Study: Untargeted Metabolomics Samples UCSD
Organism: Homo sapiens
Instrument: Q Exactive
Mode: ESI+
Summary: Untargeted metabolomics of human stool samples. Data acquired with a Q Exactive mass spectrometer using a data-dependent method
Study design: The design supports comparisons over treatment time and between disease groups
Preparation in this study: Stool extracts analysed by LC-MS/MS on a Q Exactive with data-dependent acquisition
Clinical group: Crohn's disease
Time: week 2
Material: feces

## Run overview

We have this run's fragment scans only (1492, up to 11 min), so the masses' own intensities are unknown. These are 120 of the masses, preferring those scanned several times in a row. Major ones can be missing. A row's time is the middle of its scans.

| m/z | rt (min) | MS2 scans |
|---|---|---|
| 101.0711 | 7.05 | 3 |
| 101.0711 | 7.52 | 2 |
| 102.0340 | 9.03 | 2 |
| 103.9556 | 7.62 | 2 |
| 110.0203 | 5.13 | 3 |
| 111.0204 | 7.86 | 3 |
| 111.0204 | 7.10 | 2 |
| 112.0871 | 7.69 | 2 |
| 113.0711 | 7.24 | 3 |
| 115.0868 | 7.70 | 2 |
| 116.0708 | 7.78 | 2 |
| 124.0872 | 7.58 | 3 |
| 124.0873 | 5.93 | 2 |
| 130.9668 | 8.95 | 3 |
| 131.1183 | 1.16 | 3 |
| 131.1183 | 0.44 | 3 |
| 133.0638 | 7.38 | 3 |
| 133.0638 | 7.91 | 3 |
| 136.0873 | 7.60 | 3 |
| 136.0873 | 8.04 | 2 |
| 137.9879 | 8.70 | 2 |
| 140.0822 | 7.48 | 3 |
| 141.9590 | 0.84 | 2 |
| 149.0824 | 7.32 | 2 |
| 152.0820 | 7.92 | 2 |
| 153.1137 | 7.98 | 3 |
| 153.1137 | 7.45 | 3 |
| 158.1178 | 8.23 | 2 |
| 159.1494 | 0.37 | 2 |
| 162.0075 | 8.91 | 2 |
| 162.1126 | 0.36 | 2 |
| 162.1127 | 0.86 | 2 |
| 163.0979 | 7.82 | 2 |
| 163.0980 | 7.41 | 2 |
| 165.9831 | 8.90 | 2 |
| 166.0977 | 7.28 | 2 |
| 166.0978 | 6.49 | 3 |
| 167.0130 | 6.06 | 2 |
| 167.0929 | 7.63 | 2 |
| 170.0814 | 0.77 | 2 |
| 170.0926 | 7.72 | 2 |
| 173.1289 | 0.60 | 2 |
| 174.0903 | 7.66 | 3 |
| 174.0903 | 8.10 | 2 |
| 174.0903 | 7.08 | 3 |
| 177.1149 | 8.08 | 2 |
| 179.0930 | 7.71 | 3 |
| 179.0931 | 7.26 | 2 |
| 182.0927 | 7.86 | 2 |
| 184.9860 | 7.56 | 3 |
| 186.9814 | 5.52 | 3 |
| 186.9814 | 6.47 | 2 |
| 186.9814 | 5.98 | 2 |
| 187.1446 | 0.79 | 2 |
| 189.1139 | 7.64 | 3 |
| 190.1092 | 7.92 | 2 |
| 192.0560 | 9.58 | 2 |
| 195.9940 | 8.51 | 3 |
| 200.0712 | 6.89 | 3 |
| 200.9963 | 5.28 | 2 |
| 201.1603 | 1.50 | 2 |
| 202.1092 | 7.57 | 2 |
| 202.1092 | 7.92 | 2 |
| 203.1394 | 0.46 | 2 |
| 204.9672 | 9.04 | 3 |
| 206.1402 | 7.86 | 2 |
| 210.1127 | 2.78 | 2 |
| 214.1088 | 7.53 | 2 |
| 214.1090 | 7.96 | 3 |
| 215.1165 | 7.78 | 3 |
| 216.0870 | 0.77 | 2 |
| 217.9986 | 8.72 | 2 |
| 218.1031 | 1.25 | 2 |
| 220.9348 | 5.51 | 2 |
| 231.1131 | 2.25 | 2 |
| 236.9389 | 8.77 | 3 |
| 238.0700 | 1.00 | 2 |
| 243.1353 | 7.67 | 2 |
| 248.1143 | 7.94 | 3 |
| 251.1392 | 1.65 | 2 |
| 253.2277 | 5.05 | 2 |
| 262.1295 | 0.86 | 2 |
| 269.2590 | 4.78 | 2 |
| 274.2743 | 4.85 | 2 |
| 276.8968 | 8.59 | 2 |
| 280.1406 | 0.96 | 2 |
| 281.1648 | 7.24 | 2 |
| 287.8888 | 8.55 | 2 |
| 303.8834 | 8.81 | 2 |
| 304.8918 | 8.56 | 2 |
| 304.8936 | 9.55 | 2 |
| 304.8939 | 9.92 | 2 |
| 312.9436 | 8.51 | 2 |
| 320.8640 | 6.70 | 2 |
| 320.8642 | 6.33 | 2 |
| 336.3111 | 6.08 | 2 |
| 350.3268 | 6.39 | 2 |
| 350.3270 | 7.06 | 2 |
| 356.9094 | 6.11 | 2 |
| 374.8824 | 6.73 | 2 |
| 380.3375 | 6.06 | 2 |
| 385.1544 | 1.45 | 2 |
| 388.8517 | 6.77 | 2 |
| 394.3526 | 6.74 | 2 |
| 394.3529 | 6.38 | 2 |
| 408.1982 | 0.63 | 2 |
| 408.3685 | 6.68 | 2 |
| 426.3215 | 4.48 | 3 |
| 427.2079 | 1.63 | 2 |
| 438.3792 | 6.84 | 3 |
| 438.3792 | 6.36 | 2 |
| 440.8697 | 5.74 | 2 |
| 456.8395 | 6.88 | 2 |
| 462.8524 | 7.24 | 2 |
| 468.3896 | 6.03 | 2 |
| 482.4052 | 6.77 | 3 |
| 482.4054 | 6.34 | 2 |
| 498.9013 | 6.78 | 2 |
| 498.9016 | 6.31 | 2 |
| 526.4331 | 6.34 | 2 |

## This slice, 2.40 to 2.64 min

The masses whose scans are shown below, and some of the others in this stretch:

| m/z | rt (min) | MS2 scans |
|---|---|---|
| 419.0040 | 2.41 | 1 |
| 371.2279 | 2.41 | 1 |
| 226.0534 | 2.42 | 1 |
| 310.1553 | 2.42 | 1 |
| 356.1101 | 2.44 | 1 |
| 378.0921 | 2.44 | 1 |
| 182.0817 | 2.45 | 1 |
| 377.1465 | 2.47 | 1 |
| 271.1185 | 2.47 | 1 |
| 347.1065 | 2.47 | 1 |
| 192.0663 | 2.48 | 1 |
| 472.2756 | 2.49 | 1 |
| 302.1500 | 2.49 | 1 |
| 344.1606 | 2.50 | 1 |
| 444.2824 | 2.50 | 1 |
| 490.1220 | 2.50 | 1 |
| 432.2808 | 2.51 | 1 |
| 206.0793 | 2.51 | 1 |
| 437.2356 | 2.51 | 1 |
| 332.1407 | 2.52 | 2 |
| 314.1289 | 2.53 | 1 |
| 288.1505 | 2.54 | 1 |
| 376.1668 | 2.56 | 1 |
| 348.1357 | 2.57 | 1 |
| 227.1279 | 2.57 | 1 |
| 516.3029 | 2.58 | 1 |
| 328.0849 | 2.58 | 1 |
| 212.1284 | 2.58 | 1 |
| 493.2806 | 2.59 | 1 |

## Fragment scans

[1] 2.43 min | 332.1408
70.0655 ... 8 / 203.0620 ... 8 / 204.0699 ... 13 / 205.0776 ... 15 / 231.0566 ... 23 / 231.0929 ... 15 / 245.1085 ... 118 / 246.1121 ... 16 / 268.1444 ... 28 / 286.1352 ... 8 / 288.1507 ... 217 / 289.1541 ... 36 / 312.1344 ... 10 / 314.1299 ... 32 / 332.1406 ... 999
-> The ion is C17H19FN3O3+. Likely class: Quinolines and derivatives.
Annotated peaks: 205.0776: C11H10FN2O+ | 231.0566: C12H8FN2O2+ | 268.1444: C16H18N3O+ | 288.1507: C16H19FN3O+ | 312.1344: C17H18N3O3+ | 314.1299: C17H17FN3O2+ | 332.1406: C17H19FN3O3+ (precursor)

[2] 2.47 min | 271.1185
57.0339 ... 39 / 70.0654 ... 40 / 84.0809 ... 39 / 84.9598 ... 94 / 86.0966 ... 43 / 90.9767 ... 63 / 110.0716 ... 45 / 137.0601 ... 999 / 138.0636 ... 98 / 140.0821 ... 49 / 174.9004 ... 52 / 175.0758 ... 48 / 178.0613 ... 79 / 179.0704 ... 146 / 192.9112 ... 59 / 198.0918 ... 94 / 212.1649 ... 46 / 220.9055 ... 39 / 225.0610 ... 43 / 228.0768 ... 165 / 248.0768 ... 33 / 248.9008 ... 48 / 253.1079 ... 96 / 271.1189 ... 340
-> C13H19O6+; most likely C13H18O6 as [M+H]+. No structure assigned.
Candidates for C13H18O6 [M+H]+, with the chance of each: COc1cc(CCC(=O)OCC(O)CO)ccc1O (in silico), p=0.10 | COc1ccc(CCC(=O)OCC(O)CO)cc1O (in silico), p=0.04 | COc1cc(CCC(=O)OC(CO)CO)ccc1O (in silico), p=0.03 | not listed, p=0.83
Annotated peaks: 137.0601: C8H9O2+ | 175.0758: C11H11O2+ | 179.0704: C10H11O3+ | 253.1079: C13H17O5+ | 271.1189: C13H19O6+ (precursor)

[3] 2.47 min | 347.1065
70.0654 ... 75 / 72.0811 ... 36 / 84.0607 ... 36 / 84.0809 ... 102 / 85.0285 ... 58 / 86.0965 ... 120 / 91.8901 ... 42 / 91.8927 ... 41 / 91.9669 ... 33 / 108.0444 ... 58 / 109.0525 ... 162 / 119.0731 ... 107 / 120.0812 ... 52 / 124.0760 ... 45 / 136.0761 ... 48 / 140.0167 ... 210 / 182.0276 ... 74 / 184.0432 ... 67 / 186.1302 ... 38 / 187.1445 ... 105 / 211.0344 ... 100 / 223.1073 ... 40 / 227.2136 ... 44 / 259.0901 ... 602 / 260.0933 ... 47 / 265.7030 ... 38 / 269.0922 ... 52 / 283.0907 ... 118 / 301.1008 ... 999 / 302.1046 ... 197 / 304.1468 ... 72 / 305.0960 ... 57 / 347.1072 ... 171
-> C17H19N2O4S+; most likely C17H18N2O4S as [M+H]+. No structure assigned. Likely class: Carboxylic acids and derivatives.
Annotated peaks: 70.0654: C4H8N+ | 84.0809: C5H10N+ | 85.0285: C4H5O2+ | 86.0965: C5H12N+ | 108.0444: C6H6NO+ | 109.0525: C6H7NO+• | 119.0731: C8H9N+• | 120.0812: C8H10N+ | 124.0760: C7H10NO+ | 136.0761: C8H10NO+ | 140.0167: C6H6NOS+ | 182.0276: C8H8NO2S+ | 184.0432: C8H10NO2S+ | 223.1073: C11H15N2O3+ | 259.0901: C14H15N2OS+ | 269.0922: C15H13N2O3+ | 283.0907: C16H15N2OS+ | 301.1008: C16H17N2O2S+ | 305.0960: C15H17N2O3S+ | 347.1072: C17H19N2O4S+ (precursor)

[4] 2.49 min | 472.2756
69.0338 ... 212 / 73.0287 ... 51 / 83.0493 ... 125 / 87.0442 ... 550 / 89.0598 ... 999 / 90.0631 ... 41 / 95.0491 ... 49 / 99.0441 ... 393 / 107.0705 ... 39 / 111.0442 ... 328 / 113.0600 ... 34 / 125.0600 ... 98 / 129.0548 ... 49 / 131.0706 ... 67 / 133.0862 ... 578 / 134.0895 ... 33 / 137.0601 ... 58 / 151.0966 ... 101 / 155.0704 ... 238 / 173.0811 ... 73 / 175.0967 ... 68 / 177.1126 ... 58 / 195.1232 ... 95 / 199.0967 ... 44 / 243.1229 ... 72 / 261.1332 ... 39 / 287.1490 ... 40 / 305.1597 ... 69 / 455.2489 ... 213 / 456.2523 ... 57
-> C20H42NO11+; most likely C20H38O11 as [M+NH4]+. No structure assigned.
Candidates for C20H38O11 [M+NH4]+, with the chance of each: OCCOCCOCCOCCOC1COC2C(OCCOCCOCCO)COC12 (in silico), p=0.12 | OCCOCCOCCOCCOC=COC=COCCOCCOCCOCCO (in silico), p=0.03 | not listed, p=0.85
Annotated peaks: 69.0338: C4H5O+ | 73.0287: C3H5O2+ | 83.0493: C5H7O+ | 87.0442: C4H7O2+ | 89.0598: C4H9O2+ | 95.0491: C6H7O+ | 99.0441: C5H7O2+ | 111.0442: C6H7O2+ | 125.0600: C7H9O2+ | 129.0548: C6H9O3+ | 131.0706: C6H11O3+ | 133.0862: C6H13O3+ | 137.0601: C8H9O2+ | 151.0966: C6H15O4+ | 155.0704: C8H11O3+ | 173.0811: C8H13O4+ | 175.0967: C8H15O4+ | 177.1126: C8H17O4+ | 195.1232: C8H19O5+ | 199.0967: C10H15O4+ | 243.1229: C12H19O5+ | 455.2489: C20H39O11+

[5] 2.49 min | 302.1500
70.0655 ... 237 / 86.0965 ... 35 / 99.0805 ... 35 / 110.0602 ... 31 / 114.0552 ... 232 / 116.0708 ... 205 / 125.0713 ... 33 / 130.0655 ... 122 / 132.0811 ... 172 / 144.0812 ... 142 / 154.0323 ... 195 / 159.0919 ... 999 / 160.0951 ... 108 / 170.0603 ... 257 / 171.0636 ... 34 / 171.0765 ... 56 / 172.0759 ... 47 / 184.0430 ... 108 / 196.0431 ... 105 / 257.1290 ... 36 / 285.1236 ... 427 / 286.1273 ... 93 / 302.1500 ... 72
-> trp-pro, NC(Cc1c[nH]c2ccccc12)C(=O)N1CCCC1C(=O)O or a close isomer (C16H19N3O3, [M+H]+). Likely class: Carboxylic acids and derivatives.
Annotated peaks: 70.0655: C4H8N+ | 114.0552: C5H8NO2+ | 116.0708: C5H10NO2+ | 130.0655: C9H8N+ | 132.0811: C9H10N+ | 144.0812: C10H10N+ | 159.0919: C10H11N2+ | 170.0603: C11H8NO+ | 171.0765: C7H11N2O3+ | 172.0759: C11H10NO+ | 285.1236: C16H17N2O3+ | 302.1500: C16H20N3O3+ (precursor)

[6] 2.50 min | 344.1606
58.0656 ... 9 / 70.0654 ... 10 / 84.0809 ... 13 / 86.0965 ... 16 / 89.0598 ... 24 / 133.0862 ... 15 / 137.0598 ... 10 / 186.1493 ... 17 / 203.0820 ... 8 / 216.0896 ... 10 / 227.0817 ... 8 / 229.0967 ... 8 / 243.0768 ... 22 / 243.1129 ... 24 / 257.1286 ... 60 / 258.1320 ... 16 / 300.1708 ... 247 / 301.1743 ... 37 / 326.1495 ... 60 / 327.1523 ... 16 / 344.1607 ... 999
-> C18H22N3O4+; most likely C18H21N3O4 as [M+H]+. No structure assigned.
Candidates for C18H21N3O4 [M+H]+, with the chance of each: CC1COc2c(N3CCN(C)CC3)ccc3c(=O)c(C(=O)O)cn1c23, p=0.34 | not listed, p=0.66
Annotated peaks: 70.0654: C4H8N+ | 84.0809: C5H10N+ | 86.0965: C5H12N+ | 243.0768: C13H11N2O3+ | 243.1129: C14H15N2O2+ | 257.1286: C15H17N2O2+ | 300.1708: C17H22N3O2+ | 326.1495: C18H20N3O3+ | 344.1607: C18H22N3O4+ (precursor)

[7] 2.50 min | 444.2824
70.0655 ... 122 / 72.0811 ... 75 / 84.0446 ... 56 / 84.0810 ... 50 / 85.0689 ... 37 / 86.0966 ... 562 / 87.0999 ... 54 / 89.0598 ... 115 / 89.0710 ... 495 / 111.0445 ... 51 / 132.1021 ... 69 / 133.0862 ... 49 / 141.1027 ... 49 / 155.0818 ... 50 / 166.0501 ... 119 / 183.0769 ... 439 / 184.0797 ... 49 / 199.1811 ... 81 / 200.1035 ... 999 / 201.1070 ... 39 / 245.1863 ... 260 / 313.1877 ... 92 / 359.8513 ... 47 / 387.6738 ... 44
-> C20H38N5O6+; most likely C20H37N5O6 as [M+H]+. No structure assigned.
Candidates for C20H37N5O6 [M+H]+, with the chance of each: CC(C)CC(NC(=O)C(CC(C)C)NC(=O)C(CCC(N)=O)NC(=O)C(C)N)C(=O)O (in silico), p=0.07 | CCC(C)C(NC(=O)C(CC(C)C)NC(=O)C(CCC(N)=O)NC(=O)C(C)N)C(=O)O (in silico), p=0.03 | not listed, p=0.90
Annotated peaks: 70.0655: C4H8N+ | 72.0811: C4H10N+ | 84.0446: C4H6NO+ | 84.0810: C5H10N+ | 86.0966: C5H12N+ | 89.0598: C4H9O2+ | 89.0710: C3H9N2O+ | 111.0445: C6H7O2+ | 132.1021: C6H14NO2+ | 133.0862: C6H13O3+ | 141.1027: C7H13N2O+ | 155.0818: C7H11N2O2+ | 166.0501: C8H8NO3+ | 183.0769: C8H11N2O3+ | 199.1811: C11H23N2O+ | 200.1035: C8H14N3O3+ | 245.1863: C12H25N2O3+ | 313.1877: C14H25N4O4+

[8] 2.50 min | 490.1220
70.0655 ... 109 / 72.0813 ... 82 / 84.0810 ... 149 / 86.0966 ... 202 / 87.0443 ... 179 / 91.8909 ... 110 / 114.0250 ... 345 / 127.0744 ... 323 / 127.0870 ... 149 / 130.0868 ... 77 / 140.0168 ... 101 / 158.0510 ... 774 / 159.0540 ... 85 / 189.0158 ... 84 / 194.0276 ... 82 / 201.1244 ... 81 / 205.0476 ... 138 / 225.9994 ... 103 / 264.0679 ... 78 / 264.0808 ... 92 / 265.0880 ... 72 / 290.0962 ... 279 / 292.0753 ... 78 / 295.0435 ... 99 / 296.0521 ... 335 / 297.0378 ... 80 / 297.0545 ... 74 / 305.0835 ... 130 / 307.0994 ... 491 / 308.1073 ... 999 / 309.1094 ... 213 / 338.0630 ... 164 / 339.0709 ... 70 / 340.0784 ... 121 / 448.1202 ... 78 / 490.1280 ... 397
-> Fragments with one fitting formula: 130.0868 C6H12NO2+, 127.0870 C6H11N2O+, 87.0443 C4H7O2+, 86.0966 C5H12N+, 84.0810 C5H10N+, 72.0813 C4H10N+, 70.0655 C4H8N+. Formula candidates: C21H24N5O5S2+, score 0.14. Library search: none.

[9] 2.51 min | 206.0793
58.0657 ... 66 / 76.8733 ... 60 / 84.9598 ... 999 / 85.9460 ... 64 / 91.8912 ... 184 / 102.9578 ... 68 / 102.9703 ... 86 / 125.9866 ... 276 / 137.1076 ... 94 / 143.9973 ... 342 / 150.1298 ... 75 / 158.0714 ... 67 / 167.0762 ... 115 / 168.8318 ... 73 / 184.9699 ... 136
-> Best ion formula, uncertain: C9H13NNaO3+. Another ion of the same compound would help confirm this. Some main peaks are unassigned, so the spectrum may be mixed.

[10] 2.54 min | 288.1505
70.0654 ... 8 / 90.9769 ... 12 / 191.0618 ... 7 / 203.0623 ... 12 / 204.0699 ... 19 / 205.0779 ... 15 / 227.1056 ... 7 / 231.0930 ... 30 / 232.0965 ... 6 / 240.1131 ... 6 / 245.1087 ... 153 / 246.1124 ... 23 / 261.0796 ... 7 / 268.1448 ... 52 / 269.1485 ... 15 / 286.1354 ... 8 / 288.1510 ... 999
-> The ion is C16H19FN3O+. Likely class: Quinolines and derivatives. Possibly formed in the source.
Annotated peaks: 70.0654: C4H8N+ | 191.0618: C10H8FN2O+ | 203.0623: C11H8FN2O+ | 204.0699: C11H9FN2O+• | 205.0779: C11H10FN2O+ | 231.0930: C13H12FN2O+ | 245.1087: C14H14FN2O+ | 268.1448: C16H18N3O+ | 288.1510: C16H19FN3O+ (precursor)

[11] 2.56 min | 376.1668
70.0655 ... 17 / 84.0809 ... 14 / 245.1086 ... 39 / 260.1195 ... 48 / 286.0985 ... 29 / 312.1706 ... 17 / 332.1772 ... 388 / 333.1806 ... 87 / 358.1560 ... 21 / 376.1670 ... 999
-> C19H23FN3O4+; most likely C19H22FN3O4 as [M+H]+. No structure assigned. Likely class: Quinolines and derivatives.
Candidates for C19H22FN3O4 [M+H]+, with the chance of each: O=C(O)c1cn(C2CC2)c2cc(N3CCN(CCO)CC3)c(F)cc2c1=O (in silico), p=0.20 | Gatifloxacin, COc1c(N2CCNC(C)C2)c(F)cc2c(=O)c(C(=O)O)cn(C3CC3)c12, p=0.07 | Cc1c(F)c(N2CCNC(CO)C2)cc2c1c(=O)c(C(=O)O)cn2C1CC1, p=0.03 | not listed, p=0.70
Annotated peaks: 70.0655: C4H8N+ | 286.0985: C15H13FN3O2+ | 312.1706: C18H22N3O2+ | 332.1772: C18H23FN3O2+ | 358.1560: C19H21FN3O3+ | 376.1670: C19H23FN3O4+ (precursor)

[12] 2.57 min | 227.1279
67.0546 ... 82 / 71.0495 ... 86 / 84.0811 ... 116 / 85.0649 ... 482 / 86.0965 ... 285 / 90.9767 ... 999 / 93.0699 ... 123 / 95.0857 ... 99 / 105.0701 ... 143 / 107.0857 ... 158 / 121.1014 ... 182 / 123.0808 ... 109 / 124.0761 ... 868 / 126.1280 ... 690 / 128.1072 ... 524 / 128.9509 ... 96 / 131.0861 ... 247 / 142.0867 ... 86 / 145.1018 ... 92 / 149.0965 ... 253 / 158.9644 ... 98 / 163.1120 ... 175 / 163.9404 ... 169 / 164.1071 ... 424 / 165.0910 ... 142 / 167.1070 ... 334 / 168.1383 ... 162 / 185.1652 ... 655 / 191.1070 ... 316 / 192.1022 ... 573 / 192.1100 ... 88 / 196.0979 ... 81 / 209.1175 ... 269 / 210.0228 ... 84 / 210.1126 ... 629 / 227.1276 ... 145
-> Losses from the precursor: H2O to 209.1175, 2 H2O to 191.1070, C2H4O2 to 167.1070, CH2O2 + H2O to 163.1120. Fragments with one fitting formula: 167.1070 C10H15O2+, 164.1071 C10H14NO+, 163.1120 C11H15O+, 149.0965 C10H13O+, 123.0808 C8H11O+, 121.1014 C9H13+, 107.0857 C8H11+, 105.0701 C8H9+, 95.0857 C7H11+, 93.0699 C7H9+, 86.0965 C5H12N+, 85.0649 C5H9O+, 84.0811 C5H10N+, 71.0495 C4H7O+, 67.0546 C5H7+. No confident formula. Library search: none.

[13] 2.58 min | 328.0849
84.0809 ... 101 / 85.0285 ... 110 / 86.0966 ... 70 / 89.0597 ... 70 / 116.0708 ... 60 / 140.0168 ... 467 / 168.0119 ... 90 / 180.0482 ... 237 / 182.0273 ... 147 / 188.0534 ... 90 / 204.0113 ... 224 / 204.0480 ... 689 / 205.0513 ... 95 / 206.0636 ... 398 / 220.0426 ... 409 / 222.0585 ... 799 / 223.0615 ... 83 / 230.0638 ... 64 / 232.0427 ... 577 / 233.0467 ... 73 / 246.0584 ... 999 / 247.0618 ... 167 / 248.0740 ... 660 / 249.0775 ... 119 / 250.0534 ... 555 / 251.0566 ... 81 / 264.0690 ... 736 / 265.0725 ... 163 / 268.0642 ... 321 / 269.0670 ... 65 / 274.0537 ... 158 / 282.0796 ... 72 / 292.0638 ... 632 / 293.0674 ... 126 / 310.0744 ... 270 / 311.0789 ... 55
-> Best ion formula, uncertain: C14H18NO6S+.
Annotated peaks: 84.0809: C5H10N+ | 85.0285: C4H5O2+ | 86.0966: C5H12N+ | 89.0597: C4H9O2+ | 116.0708: C5H10NO2+ | 140.0168: C6H6NOS+ | 168.0119: C7H6NO2S+ | 180.0482: C9H10NOS+ | 182.0273: C8H8NO2S+ | 188.0534: C11H10NS+ | 204.0480: C11H10NOS+ | 206.0636: C11H12NOS+ | 220.0426: C11H10NO2S+ | 222.0585: C11H12NO2S+ | 230.0638: C13H12NOS+ | 232.0427: C12H10NO2S+ | 246.0584: C13H12NO2S+ | 248.0740: C13H14NO2S+ | 250.0534: C12H12NO3S+ | 264.0690: C13H14NO3S+ | 268.0642: C12H14NO4S+ | 274.0537: C14H12NO3S+ | 282.0796: C13H16NO4S+ | 292.0638: C14H14NO4S+ | 310.0744: C14H16NO5S+

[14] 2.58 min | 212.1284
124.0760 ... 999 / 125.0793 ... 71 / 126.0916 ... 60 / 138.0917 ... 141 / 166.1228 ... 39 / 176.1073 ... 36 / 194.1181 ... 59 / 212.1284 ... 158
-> The ion is C11H18NO3+.
Annotated peaks: 124.0760: C7H10NO+ | 126.0916: C7H12NO+ | 138.0917: C8H12NO+ | 194.1181: C11H16NO2+ | 212.1284: C11H18NO3+ (precursor)

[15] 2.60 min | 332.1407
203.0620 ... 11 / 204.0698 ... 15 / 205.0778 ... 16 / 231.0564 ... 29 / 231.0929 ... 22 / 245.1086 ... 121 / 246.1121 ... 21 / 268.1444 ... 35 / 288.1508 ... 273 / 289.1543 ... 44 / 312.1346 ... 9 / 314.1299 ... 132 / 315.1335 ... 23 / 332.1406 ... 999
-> C17H19FN3O3+; most likely C17H18FN3O3 as [M+H]+. No structure assigned. Likely class: Quinolines and derivatives.
Annotated peaks: 203.0620: C11H8FN2O+ | 205.0778: C11H10FN2O+ | 231.0564: C12H8FN2O2+ | 268.1444: C16H18N3O+ | 288.1508: C16H19FN3O+ | 314.1299: C17H17FN3O2+ | 332.1406: C17H19FN3O3+ (precursor)

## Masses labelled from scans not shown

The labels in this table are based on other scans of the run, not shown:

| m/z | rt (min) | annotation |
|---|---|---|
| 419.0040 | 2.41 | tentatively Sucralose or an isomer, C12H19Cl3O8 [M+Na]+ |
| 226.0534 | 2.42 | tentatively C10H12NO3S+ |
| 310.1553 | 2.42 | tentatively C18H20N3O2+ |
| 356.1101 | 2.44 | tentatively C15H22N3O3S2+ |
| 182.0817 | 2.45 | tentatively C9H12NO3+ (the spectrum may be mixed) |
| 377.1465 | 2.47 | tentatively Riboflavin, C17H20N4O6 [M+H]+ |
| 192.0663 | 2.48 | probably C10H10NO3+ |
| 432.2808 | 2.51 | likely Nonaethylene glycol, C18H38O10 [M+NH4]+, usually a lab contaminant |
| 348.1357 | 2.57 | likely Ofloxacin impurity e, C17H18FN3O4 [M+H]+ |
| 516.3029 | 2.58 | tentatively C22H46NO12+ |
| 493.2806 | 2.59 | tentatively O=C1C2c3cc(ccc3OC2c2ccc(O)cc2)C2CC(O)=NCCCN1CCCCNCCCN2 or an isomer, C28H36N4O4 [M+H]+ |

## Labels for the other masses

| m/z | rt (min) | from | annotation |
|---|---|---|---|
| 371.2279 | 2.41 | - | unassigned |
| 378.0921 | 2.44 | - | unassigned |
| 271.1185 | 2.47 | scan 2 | probably C13H18O6 [M+H]+ |
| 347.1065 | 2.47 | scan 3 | probably C17H18N2O4S [M+H]+ |
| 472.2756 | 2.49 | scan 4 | probably C20H38O11 [M+NH4]+ |
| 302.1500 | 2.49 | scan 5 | trp-pro or an isomer, C16H19N3O3 [M+H]+ |
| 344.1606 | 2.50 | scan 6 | probably C18H21N3O4 [M+H]+ |
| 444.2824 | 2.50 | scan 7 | probably C20H37N5O6 [M+H]+ |
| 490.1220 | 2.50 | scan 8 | unassigned |
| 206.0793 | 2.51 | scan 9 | tentatively C9H13NNaO3+ (the spectrum may be mixed) |
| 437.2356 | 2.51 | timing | probably [M+Na]+ of the molecule that gives 432.2808 (likely Nonaethylene glycol), usually a lab contaminant |
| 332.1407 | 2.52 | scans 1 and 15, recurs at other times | probably C17H18FN3O3 [M+H]+ (perhaps background, or a peak's tail) |
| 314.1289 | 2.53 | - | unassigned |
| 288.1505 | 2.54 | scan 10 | C16H19FN3O+ |
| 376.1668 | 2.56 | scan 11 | probably C19H22FN3O4 [M+H]+ |
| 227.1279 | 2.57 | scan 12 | unassigned |
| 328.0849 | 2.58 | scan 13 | tentatively C14H18NO6S+ |
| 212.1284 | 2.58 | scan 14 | C11H18NO3+ |

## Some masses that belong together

- At 2.51 min, 2 masses probably come from one molecule, likely Nonaethylene glycol (C18H38O10), usually a lab contaminant: 432.2808 [M+NH4]+ and 437.2356 [M+Na]+.